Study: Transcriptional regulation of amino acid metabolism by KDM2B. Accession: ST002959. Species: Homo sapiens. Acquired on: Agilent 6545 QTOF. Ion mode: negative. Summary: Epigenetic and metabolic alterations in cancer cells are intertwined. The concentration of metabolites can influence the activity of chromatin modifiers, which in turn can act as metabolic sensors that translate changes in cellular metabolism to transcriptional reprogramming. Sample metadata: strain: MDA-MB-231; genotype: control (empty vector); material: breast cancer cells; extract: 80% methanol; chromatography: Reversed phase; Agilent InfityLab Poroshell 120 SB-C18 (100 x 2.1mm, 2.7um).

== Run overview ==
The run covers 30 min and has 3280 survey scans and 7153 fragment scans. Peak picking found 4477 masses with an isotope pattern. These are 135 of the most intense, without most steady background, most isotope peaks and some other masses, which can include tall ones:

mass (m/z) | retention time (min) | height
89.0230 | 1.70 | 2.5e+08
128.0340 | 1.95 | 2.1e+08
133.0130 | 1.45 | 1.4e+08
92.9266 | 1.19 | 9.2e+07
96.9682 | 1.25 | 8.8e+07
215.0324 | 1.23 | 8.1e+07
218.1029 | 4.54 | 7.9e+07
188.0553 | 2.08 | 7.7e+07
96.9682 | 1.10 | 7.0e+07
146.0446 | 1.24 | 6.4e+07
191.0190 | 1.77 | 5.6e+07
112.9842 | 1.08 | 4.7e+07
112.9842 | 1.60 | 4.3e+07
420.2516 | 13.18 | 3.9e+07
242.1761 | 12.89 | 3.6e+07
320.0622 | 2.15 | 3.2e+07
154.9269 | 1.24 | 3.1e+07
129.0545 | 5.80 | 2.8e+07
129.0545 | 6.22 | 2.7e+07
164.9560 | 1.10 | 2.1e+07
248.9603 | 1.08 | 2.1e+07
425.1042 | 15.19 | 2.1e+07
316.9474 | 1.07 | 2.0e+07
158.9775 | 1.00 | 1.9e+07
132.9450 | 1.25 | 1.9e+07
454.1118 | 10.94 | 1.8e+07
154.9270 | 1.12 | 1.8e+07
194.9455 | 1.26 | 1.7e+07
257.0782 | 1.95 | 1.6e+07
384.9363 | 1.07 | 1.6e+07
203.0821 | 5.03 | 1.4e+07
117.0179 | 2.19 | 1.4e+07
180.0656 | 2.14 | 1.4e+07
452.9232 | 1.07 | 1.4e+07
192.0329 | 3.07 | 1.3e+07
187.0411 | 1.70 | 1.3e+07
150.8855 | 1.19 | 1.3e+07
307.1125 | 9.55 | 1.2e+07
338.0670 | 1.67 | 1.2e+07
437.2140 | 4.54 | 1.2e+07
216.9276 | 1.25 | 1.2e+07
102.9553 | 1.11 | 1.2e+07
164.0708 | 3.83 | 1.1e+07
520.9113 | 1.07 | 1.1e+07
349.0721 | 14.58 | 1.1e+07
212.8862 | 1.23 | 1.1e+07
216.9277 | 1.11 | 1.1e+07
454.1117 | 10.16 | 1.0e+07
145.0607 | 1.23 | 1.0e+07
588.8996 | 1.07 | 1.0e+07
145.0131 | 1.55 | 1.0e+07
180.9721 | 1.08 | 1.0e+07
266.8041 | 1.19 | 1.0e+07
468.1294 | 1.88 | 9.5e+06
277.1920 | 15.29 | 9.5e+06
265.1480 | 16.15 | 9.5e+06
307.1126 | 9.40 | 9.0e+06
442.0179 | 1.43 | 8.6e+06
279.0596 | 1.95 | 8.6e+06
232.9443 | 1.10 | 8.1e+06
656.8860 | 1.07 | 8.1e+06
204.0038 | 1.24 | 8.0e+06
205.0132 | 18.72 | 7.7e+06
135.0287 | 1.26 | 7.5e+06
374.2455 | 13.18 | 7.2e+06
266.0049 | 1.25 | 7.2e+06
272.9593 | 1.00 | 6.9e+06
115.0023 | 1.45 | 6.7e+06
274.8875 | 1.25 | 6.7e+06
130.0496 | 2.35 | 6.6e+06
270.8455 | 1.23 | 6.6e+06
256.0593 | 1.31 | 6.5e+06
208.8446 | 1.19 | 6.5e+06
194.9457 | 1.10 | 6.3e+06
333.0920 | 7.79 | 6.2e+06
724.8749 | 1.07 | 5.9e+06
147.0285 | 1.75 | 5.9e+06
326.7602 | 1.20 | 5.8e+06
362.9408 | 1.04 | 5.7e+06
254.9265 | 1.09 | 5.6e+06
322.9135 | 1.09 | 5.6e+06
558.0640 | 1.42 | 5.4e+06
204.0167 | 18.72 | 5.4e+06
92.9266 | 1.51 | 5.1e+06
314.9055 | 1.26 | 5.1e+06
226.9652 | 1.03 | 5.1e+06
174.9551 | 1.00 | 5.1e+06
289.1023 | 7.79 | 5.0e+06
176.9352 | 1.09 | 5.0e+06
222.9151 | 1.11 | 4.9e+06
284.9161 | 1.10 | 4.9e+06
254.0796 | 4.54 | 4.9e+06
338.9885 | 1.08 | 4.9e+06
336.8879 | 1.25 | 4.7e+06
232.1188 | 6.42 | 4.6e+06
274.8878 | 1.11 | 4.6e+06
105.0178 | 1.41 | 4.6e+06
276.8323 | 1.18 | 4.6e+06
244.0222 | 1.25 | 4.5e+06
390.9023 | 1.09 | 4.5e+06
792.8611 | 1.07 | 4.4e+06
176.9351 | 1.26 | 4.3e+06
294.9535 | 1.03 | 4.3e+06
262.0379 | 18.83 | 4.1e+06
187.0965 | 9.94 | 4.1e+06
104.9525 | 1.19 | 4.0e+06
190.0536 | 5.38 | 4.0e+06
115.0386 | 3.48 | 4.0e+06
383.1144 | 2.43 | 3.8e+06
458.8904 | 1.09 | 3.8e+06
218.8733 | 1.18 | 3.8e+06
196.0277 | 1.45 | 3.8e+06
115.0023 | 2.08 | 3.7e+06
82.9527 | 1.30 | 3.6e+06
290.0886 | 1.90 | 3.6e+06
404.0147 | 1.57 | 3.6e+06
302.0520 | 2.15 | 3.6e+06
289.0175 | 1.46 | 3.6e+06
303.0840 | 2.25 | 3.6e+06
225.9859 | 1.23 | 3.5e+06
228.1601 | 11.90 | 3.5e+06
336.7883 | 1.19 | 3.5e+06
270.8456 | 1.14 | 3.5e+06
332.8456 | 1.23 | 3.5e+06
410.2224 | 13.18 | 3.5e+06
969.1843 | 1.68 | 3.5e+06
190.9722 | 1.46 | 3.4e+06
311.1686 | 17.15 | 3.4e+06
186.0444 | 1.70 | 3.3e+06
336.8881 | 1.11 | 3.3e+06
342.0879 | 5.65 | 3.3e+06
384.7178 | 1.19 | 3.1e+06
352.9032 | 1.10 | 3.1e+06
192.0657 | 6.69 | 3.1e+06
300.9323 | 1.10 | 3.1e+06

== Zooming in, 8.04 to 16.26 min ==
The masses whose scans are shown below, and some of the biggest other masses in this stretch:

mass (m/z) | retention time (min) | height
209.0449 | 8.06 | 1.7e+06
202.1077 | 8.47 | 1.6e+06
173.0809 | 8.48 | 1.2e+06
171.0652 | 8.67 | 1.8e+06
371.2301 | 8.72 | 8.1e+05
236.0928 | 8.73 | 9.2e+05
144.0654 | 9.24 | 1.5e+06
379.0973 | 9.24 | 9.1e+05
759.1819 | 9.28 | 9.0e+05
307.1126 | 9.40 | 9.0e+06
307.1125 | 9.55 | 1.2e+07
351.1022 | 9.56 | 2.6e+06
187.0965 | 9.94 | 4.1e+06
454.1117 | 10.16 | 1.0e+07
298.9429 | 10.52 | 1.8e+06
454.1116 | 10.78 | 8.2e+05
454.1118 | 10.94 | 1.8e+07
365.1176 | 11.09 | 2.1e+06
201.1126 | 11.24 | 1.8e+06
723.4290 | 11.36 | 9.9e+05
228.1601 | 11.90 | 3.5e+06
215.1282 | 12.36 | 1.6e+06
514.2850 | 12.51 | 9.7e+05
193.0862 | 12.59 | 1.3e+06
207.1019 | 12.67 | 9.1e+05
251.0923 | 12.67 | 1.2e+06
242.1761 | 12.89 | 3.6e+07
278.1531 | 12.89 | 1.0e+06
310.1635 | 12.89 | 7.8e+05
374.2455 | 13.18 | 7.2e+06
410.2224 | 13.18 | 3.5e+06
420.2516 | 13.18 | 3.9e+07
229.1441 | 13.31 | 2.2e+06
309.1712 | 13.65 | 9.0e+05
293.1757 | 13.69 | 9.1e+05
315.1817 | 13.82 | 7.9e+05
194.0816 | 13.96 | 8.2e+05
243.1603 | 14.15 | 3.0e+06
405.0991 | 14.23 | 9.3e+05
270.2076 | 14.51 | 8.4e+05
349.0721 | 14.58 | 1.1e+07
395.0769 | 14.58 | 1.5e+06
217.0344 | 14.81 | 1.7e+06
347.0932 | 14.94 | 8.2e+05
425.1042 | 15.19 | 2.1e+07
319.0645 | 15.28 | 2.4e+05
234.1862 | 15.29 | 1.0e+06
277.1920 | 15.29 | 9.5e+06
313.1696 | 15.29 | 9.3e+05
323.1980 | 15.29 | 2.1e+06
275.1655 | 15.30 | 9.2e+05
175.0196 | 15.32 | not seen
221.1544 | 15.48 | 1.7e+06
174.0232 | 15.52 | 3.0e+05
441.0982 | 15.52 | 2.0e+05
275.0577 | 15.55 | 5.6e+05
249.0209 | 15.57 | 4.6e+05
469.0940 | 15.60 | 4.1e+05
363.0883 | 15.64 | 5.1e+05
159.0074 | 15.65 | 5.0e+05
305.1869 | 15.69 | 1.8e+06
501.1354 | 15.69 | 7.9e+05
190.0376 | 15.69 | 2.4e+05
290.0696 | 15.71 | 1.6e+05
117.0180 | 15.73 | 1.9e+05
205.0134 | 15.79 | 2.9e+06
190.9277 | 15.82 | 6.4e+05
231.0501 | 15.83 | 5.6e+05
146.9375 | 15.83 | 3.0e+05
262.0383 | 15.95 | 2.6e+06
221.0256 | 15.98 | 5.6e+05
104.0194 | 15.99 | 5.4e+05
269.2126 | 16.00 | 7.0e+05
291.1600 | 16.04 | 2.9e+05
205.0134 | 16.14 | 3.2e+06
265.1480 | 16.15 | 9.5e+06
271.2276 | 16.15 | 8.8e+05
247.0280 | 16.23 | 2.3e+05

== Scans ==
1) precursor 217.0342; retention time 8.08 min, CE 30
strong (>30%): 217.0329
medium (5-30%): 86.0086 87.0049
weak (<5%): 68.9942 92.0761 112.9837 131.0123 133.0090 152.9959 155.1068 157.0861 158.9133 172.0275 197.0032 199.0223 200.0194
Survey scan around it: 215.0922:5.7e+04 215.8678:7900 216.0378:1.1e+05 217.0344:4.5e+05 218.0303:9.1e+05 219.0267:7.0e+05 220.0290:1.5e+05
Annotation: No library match. Formula: undetermined. Neutral losses: H2O to 199.0223.

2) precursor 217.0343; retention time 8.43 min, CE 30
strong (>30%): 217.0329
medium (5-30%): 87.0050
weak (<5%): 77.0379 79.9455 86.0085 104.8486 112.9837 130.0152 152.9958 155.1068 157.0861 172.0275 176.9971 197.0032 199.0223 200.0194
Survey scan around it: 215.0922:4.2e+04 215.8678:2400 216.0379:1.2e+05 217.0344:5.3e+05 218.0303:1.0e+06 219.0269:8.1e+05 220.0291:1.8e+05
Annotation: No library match. Formula: undetermined. Neutral losses: H2O to 199.0223.

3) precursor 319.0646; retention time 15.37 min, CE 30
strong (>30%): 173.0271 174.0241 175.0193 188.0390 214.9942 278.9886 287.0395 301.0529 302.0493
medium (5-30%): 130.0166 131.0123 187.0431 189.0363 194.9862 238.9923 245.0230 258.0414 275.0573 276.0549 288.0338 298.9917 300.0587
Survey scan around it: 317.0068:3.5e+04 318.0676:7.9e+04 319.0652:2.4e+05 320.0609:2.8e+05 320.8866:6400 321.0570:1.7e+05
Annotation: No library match. Candidate ion formulas, none certain: C15H13FN2O3P- 0.28.

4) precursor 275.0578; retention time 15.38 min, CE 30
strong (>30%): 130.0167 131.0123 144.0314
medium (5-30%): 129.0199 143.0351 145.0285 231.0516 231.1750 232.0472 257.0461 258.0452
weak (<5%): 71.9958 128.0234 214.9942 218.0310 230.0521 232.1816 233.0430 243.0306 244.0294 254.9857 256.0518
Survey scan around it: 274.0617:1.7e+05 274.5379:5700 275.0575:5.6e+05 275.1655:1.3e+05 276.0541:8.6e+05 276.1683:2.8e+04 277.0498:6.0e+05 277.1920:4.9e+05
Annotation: Likely nickel adduct ion: NiC12H15N3O-. Confidence 0.51.

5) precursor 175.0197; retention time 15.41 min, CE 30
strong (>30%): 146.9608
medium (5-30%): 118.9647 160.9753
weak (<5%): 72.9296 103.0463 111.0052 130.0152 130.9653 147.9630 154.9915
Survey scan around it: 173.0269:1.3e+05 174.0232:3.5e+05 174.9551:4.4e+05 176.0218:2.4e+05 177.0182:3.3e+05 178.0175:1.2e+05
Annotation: Reads as inorganic or metal-containing ion. Confidence 0.80.

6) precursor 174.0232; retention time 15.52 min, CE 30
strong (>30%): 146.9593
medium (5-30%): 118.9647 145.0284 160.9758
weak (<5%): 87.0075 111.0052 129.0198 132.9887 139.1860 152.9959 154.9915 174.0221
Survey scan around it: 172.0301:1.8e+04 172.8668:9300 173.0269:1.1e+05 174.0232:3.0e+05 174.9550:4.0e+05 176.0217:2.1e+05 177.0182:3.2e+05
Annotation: Reads as inorganic or metal-containing ion. Confidence 0.80.

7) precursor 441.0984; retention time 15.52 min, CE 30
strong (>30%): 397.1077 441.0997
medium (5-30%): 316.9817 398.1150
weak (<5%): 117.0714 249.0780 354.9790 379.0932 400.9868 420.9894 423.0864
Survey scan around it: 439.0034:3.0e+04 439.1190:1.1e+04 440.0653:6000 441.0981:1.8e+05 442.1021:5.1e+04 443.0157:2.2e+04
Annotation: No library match. Candidate ion formulas, none certain: C14H21N2O14- 0.16.

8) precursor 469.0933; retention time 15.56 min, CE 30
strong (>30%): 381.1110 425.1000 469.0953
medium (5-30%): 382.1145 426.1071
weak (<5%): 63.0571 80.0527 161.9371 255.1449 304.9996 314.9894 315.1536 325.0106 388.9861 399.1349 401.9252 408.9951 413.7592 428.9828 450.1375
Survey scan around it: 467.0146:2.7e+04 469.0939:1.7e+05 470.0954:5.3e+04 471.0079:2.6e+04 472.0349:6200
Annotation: Ion formula probably C27H17O8-. Confidence 0.50.
Peak assignments:
- m/z 381.1110 C25H17O4-
- m/z 425.1000 C26H17O6-

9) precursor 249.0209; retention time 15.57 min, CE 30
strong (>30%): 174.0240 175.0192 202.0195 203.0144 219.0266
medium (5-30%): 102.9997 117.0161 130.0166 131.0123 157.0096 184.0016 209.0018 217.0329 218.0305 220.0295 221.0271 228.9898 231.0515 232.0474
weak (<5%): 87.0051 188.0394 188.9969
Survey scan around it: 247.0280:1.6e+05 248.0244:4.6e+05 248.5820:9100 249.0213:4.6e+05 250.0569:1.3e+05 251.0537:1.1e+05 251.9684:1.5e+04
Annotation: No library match. Formula: undetermined. Neutral losses: CH2O2 to 203.0144, C2H2O3 to 175.0192.

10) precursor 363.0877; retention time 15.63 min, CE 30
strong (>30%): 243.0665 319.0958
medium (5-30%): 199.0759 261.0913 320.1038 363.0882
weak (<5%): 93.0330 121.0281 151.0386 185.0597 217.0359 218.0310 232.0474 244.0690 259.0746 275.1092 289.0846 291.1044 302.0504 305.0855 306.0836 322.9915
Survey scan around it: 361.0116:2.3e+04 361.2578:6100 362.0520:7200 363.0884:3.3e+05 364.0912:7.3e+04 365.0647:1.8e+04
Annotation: Ion formula probably C21H15O6-. Confidence 0.61.
Peak assignments:
- m/z 185.0597 C12H9O2-
- m/z 319.0958 C20H15O4-
- m/z 363.0882 precursor

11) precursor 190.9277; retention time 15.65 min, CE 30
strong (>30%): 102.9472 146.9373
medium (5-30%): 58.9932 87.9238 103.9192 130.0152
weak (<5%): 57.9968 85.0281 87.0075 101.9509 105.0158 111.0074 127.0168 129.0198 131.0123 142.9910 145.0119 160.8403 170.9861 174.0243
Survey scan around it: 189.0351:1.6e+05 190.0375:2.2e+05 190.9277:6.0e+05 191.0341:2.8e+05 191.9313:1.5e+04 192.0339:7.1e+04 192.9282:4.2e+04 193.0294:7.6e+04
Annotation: Reads as inorganic or metal-containing ion. Confidence 0.80.

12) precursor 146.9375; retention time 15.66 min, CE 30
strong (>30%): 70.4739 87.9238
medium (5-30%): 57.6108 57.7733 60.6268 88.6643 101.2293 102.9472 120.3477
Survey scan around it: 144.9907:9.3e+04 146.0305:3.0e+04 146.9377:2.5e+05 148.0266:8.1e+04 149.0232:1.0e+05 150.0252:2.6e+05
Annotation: Likely iron adduct ion: FeC2H3O4-. Confidence 0.96.

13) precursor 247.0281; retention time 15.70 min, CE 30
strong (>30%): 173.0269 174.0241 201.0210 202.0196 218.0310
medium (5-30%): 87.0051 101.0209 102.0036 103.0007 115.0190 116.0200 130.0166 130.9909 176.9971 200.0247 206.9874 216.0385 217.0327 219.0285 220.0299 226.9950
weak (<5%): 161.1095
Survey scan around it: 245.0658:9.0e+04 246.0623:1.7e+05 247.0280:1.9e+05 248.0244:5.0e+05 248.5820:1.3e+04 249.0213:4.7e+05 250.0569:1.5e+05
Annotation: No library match. Formula: undetermined. Neutral losses: CH2O2 to 201.0210, C2H2O3 to 173.0269.

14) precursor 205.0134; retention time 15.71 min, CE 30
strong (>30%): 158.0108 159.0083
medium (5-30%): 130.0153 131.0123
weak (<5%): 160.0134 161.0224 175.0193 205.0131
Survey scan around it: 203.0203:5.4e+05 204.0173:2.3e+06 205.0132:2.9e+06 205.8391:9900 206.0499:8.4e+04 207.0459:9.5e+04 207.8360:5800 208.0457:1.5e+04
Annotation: Ion formula probably C10H5O5-. Another ion of the same compound would help confirm this. Confidence 0.64.

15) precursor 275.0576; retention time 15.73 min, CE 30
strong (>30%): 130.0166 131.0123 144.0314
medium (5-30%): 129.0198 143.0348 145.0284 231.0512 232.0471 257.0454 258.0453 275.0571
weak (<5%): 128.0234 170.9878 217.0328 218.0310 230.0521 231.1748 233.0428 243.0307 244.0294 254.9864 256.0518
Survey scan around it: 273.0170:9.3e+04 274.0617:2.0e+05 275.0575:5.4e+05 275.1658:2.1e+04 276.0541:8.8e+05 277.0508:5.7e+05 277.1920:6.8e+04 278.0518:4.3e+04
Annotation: Likely nickel adduct ion: NiC12H15N3O-. Confidence 0.51.

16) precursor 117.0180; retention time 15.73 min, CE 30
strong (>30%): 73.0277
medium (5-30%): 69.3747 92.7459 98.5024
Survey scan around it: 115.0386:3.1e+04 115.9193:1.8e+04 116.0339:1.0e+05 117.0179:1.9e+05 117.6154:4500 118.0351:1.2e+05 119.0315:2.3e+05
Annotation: Reads as inorganic or metal-containing ion. This scan alone may not settle the call. Confidence 0.78.

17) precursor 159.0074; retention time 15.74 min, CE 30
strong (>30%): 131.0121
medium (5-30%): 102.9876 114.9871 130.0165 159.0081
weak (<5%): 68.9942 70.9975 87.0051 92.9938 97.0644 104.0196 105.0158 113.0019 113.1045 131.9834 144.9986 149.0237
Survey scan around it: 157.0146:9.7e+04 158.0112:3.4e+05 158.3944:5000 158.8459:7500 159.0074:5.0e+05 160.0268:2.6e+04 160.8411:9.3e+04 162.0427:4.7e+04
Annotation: C9H3O3-; most likely C9H4O3 as [M-H]-. No structure assigned. Confidence 0.83.

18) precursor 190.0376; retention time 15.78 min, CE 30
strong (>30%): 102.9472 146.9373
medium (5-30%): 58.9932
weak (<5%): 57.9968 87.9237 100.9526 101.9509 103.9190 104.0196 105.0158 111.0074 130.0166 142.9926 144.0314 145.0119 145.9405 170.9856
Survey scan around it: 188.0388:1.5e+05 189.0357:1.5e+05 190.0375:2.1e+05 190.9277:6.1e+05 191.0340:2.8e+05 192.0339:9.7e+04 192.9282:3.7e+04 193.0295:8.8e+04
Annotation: Reads as inorganic or metal-containing ion. Confidence 0.80.

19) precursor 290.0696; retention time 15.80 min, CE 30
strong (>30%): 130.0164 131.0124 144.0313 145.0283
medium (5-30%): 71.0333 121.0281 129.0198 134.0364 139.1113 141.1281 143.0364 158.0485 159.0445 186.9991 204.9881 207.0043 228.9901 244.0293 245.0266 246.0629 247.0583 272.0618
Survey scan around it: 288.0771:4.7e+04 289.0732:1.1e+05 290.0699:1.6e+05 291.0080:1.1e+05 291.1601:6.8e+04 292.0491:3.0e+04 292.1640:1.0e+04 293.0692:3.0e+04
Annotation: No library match. Candidate ion formulas, none certain: C14H13ClN3O2- 0.34.

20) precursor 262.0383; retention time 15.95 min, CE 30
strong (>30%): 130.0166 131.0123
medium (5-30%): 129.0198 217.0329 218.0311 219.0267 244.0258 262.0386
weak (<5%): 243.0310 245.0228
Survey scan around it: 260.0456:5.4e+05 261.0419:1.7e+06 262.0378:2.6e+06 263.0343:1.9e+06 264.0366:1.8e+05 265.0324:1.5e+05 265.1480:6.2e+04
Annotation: Reads as metal adduct ion. Confidence 0.60.

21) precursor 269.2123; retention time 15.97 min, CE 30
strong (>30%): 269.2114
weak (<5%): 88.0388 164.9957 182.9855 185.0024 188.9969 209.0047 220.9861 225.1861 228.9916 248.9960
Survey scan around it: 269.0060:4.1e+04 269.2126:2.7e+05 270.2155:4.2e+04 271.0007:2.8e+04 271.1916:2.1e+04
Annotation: Ion formula probably C16H29O3-. This scan alone may not settle the call.

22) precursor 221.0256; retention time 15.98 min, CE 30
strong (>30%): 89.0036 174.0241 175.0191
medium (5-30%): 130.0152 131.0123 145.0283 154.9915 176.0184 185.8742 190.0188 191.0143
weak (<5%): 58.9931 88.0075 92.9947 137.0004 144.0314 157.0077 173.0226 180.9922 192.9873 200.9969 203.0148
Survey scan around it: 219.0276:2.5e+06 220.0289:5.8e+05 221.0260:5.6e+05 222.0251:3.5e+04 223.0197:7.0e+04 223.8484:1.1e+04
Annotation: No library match. Formula: undetermined. Neutral losses: CH2O to 191.0143, CH2O2 to 175.0191.

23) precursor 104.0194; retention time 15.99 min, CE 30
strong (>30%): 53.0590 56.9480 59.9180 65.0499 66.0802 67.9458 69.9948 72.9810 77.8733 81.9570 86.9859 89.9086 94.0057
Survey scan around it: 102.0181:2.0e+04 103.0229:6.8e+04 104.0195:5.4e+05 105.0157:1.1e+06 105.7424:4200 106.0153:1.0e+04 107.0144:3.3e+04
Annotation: Reads as inorganic or metal-containing ion. Confidence 0.65.

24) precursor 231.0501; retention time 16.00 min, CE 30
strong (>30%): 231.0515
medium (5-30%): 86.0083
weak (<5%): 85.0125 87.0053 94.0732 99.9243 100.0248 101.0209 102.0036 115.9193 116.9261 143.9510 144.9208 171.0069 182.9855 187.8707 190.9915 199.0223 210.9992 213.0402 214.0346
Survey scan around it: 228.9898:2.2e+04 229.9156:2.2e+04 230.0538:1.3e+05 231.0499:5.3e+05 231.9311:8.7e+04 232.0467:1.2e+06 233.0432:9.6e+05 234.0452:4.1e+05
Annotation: Reads as inorganic or metal-containing ion. This scan alone may not settle the call. Confidence 0.78.

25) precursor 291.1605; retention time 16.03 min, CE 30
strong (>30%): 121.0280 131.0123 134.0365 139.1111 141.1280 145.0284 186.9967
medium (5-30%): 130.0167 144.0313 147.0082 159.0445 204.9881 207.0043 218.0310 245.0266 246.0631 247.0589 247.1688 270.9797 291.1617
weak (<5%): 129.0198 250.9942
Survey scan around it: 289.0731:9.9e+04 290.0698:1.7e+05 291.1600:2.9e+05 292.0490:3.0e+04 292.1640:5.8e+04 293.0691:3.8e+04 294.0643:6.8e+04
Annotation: Tentatively monoisononyl phthalate, CC(C)CCCCCCOC(=O)c1ccccc1C(=O)O or a related isomer (C17H24O4, [M-H]-). Confidence 0.52.
Peak assignments:
- m/z 121.0280 C7H5O2-
- m/z 134.0365 C8H6O2-•
- m/z 139.1111 C9H15O-
- m/z 141.1280 C9H17O-
- m/z 145.0284 C9H5O2-
- m/z 159.0445 C10H7O2-
- m/z 247.1688 C16H23O2-
Candidates for C17H24O4 [M-H]-, with the chance of each:
- monoisononyl phthalate, CC(C)CCCCCCOC(=O)c1ccccc1C(=O)O, p=23%
- 2-nonoxycarbonylbenzoic acid, CCCCCCCCCOC(=O)c1ccccc1C(=O)O, p=17%
- other, p=60%

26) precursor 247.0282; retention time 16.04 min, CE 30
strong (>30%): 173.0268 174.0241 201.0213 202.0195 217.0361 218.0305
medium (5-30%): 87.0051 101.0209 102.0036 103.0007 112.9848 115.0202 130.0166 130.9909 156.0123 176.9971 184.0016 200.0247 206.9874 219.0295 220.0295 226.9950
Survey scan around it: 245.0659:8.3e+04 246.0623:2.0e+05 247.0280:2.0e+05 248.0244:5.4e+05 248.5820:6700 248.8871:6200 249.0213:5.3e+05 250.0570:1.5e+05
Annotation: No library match. Formula: undetermined. Neutral losses: CH2O2 to 201.0213, C2H2O3 to 173.0268.

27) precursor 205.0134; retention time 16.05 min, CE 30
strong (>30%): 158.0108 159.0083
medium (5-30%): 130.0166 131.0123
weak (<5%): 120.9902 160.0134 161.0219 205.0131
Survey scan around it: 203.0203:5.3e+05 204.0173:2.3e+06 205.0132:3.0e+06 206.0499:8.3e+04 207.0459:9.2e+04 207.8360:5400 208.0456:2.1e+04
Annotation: Ion formula probably C10H5O5-. Another ion of the same compound would help confirm this. Confidence 0.63.

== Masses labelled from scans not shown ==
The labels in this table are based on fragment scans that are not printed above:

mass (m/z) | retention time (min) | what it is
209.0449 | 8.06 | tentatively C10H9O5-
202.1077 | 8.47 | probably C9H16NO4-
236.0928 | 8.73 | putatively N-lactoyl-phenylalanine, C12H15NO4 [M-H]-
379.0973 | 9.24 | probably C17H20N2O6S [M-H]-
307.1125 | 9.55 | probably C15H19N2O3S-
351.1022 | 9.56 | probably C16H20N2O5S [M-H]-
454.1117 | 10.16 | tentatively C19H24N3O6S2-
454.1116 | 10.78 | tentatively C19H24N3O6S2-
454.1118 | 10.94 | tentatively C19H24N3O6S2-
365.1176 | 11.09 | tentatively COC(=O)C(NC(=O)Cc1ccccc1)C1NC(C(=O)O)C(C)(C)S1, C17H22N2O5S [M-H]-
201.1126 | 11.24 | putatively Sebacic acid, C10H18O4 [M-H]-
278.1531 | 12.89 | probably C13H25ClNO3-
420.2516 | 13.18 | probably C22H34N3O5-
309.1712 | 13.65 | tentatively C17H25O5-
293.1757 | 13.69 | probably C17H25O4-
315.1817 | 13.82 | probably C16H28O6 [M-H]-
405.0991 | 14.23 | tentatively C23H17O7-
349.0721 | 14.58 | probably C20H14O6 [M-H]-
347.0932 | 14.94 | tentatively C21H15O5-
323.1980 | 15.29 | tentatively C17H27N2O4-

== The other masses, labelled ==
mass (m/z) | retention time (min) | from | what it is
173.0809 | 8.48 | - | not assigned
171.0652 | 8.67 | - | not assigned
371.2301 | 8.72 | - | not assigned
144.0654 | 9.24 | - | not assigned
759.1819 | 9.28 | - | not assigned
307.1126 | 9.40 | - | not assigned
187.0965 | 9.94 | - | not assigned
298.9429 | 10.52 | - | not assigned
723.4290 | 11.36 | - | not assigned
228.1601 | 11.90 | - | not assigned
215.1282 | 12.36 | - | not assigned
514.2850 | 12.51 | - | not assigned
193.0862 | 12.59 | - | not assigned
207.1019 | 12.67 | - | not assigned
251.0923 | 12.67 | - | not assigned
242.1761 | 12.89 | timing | probably [M-H]- of the molecule that gives 278.1531 (C13H25NO3)
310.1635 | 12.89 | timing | probably [M-H+HCOONa]- of the molecule that gives 278.1531 (C13H25NO3)
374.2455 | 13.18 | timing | probably [M-H]- of the molecule that gives 420.2516 (C21H33N3O3)
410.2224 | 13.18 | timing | probably [M+Cl]- of the molecule that gives 420.2516 (C21H33N3O3)
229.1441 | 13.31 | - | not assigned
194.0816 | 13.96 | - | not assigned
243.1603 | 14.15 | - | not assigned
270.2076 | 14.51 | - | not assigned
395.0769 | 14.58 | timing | probably [M+HCOO]- of the molecule that gives 349.0721 (C20H14O6)
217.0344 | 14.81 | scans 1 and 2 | not assigned
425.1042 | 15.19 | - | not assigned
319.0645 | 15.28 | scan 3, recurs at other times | not assigned (perhaps background, or a peak's tail)
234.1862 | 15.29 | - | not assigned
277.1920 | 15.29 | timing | probably [M-H]- of the molecule that gives 323.1980 (tentatively C16H26N2O2)
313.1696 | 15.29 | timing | probably [M+Cl]- of the molecule that gives 323.1980 (tentatively C16H26N2O2)
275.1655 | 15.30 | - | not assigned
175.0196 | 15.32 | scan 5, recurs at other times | probably an inorganic or metal-containing ion (not in the survey scan, so doubtful) (perhaps background, or a peak's tail)
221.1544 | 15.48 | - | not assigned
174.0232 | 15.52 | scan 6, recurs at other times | probably an inorganic or metal-containing ion (perhaps background, or a peak's tail)
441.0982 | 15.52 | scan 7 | not assigned
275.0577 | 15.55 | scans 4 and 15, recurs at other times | probably a nickel adduct ion (perhaps background, or a peak's tail)
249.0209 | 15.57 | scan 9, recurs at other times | not assigned (perhaps background, or a peak's tail)
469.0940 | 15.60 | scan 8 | tentatively C27H17O8-
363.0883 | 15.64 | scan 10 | tentatively C21H15O6-
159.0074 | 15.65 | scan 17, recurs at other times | probably C9H4O3 [M-H]- (perhaps background, or a peak's tail)
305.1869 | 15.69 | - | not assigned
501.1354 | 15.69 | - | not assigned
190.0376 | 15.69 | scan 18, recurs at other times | probably an inorganic or metal-containing ion (perhaps background, or a peak's tail)
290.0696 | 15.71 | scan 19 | not assigned
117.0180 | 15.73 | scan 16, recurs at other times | probably an inorganic or metal-containing ion (perhaps background, or a peak's tail)
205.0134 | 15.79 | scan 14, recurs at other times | tentatively C10H5O5- (perhaps background, or a peak's tail)
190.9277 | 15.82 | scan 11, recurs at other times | probably an inorganic or metal-containing ion (perhaps background, or a peak's tail)
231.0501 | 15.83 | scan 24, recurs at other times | probably an inorganic or metal-containing ion (perhaps background, or a peak's tail)
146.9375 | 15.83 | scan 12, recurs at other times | probably an iron adduct ion (perhaps background, or a peak's tail)
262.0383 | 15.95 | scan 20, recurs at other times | probably a metal adduct ion (perhaps background, or a peak's tail)
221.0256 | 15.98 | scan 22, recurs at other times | not assigned (perhaps background, or a peak's tail)
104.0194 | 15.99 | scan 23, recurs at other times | probably an inorganic or metal-containing ion (perhaps background, or a peak's tail)
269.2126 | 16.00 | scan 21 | tentatively C16H29O3-
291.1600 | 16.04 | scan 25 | tentatively monoisononyl phthalate or an isomer, C17H24O4 [M-H]-, usually a lab contaminant
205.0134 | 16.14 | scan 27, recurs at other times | tentatively C10H5O5- (perhaps background, or a peak's tail)
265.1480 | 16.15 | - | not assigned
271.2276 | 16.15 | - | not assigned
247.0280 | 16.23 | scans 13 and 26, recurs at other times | not assigned (perhaps background, or a peak's tail)

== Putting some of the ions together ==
- At 12.89 min, 3 masses probably come from one molecule, C13H25NO3: 278.1531 [M+Cl]-, 242.1761 [M-H]- and 310.1635 [M-H+HCOONa]-.
- At 13.18 min, 3 masses probably come from one molecule, C21H33N3O3: 420.2516 [M+HCOO]-, 374.2455 [M-H]- and 410.2224 [M+Cl]-.
- At 14.58 min, 2 masses probably come from one molecule, C20H14O6: 349.0721 [M-H]- and 395.0769 [M+HCOO]-.
- At 15.29 min, 3 masses probably come from one molecule, C16H26N2O2: 323.1980 [M+HCOO]-, 277.1920 [M-H]- and 313.1696 [M+Cl]-.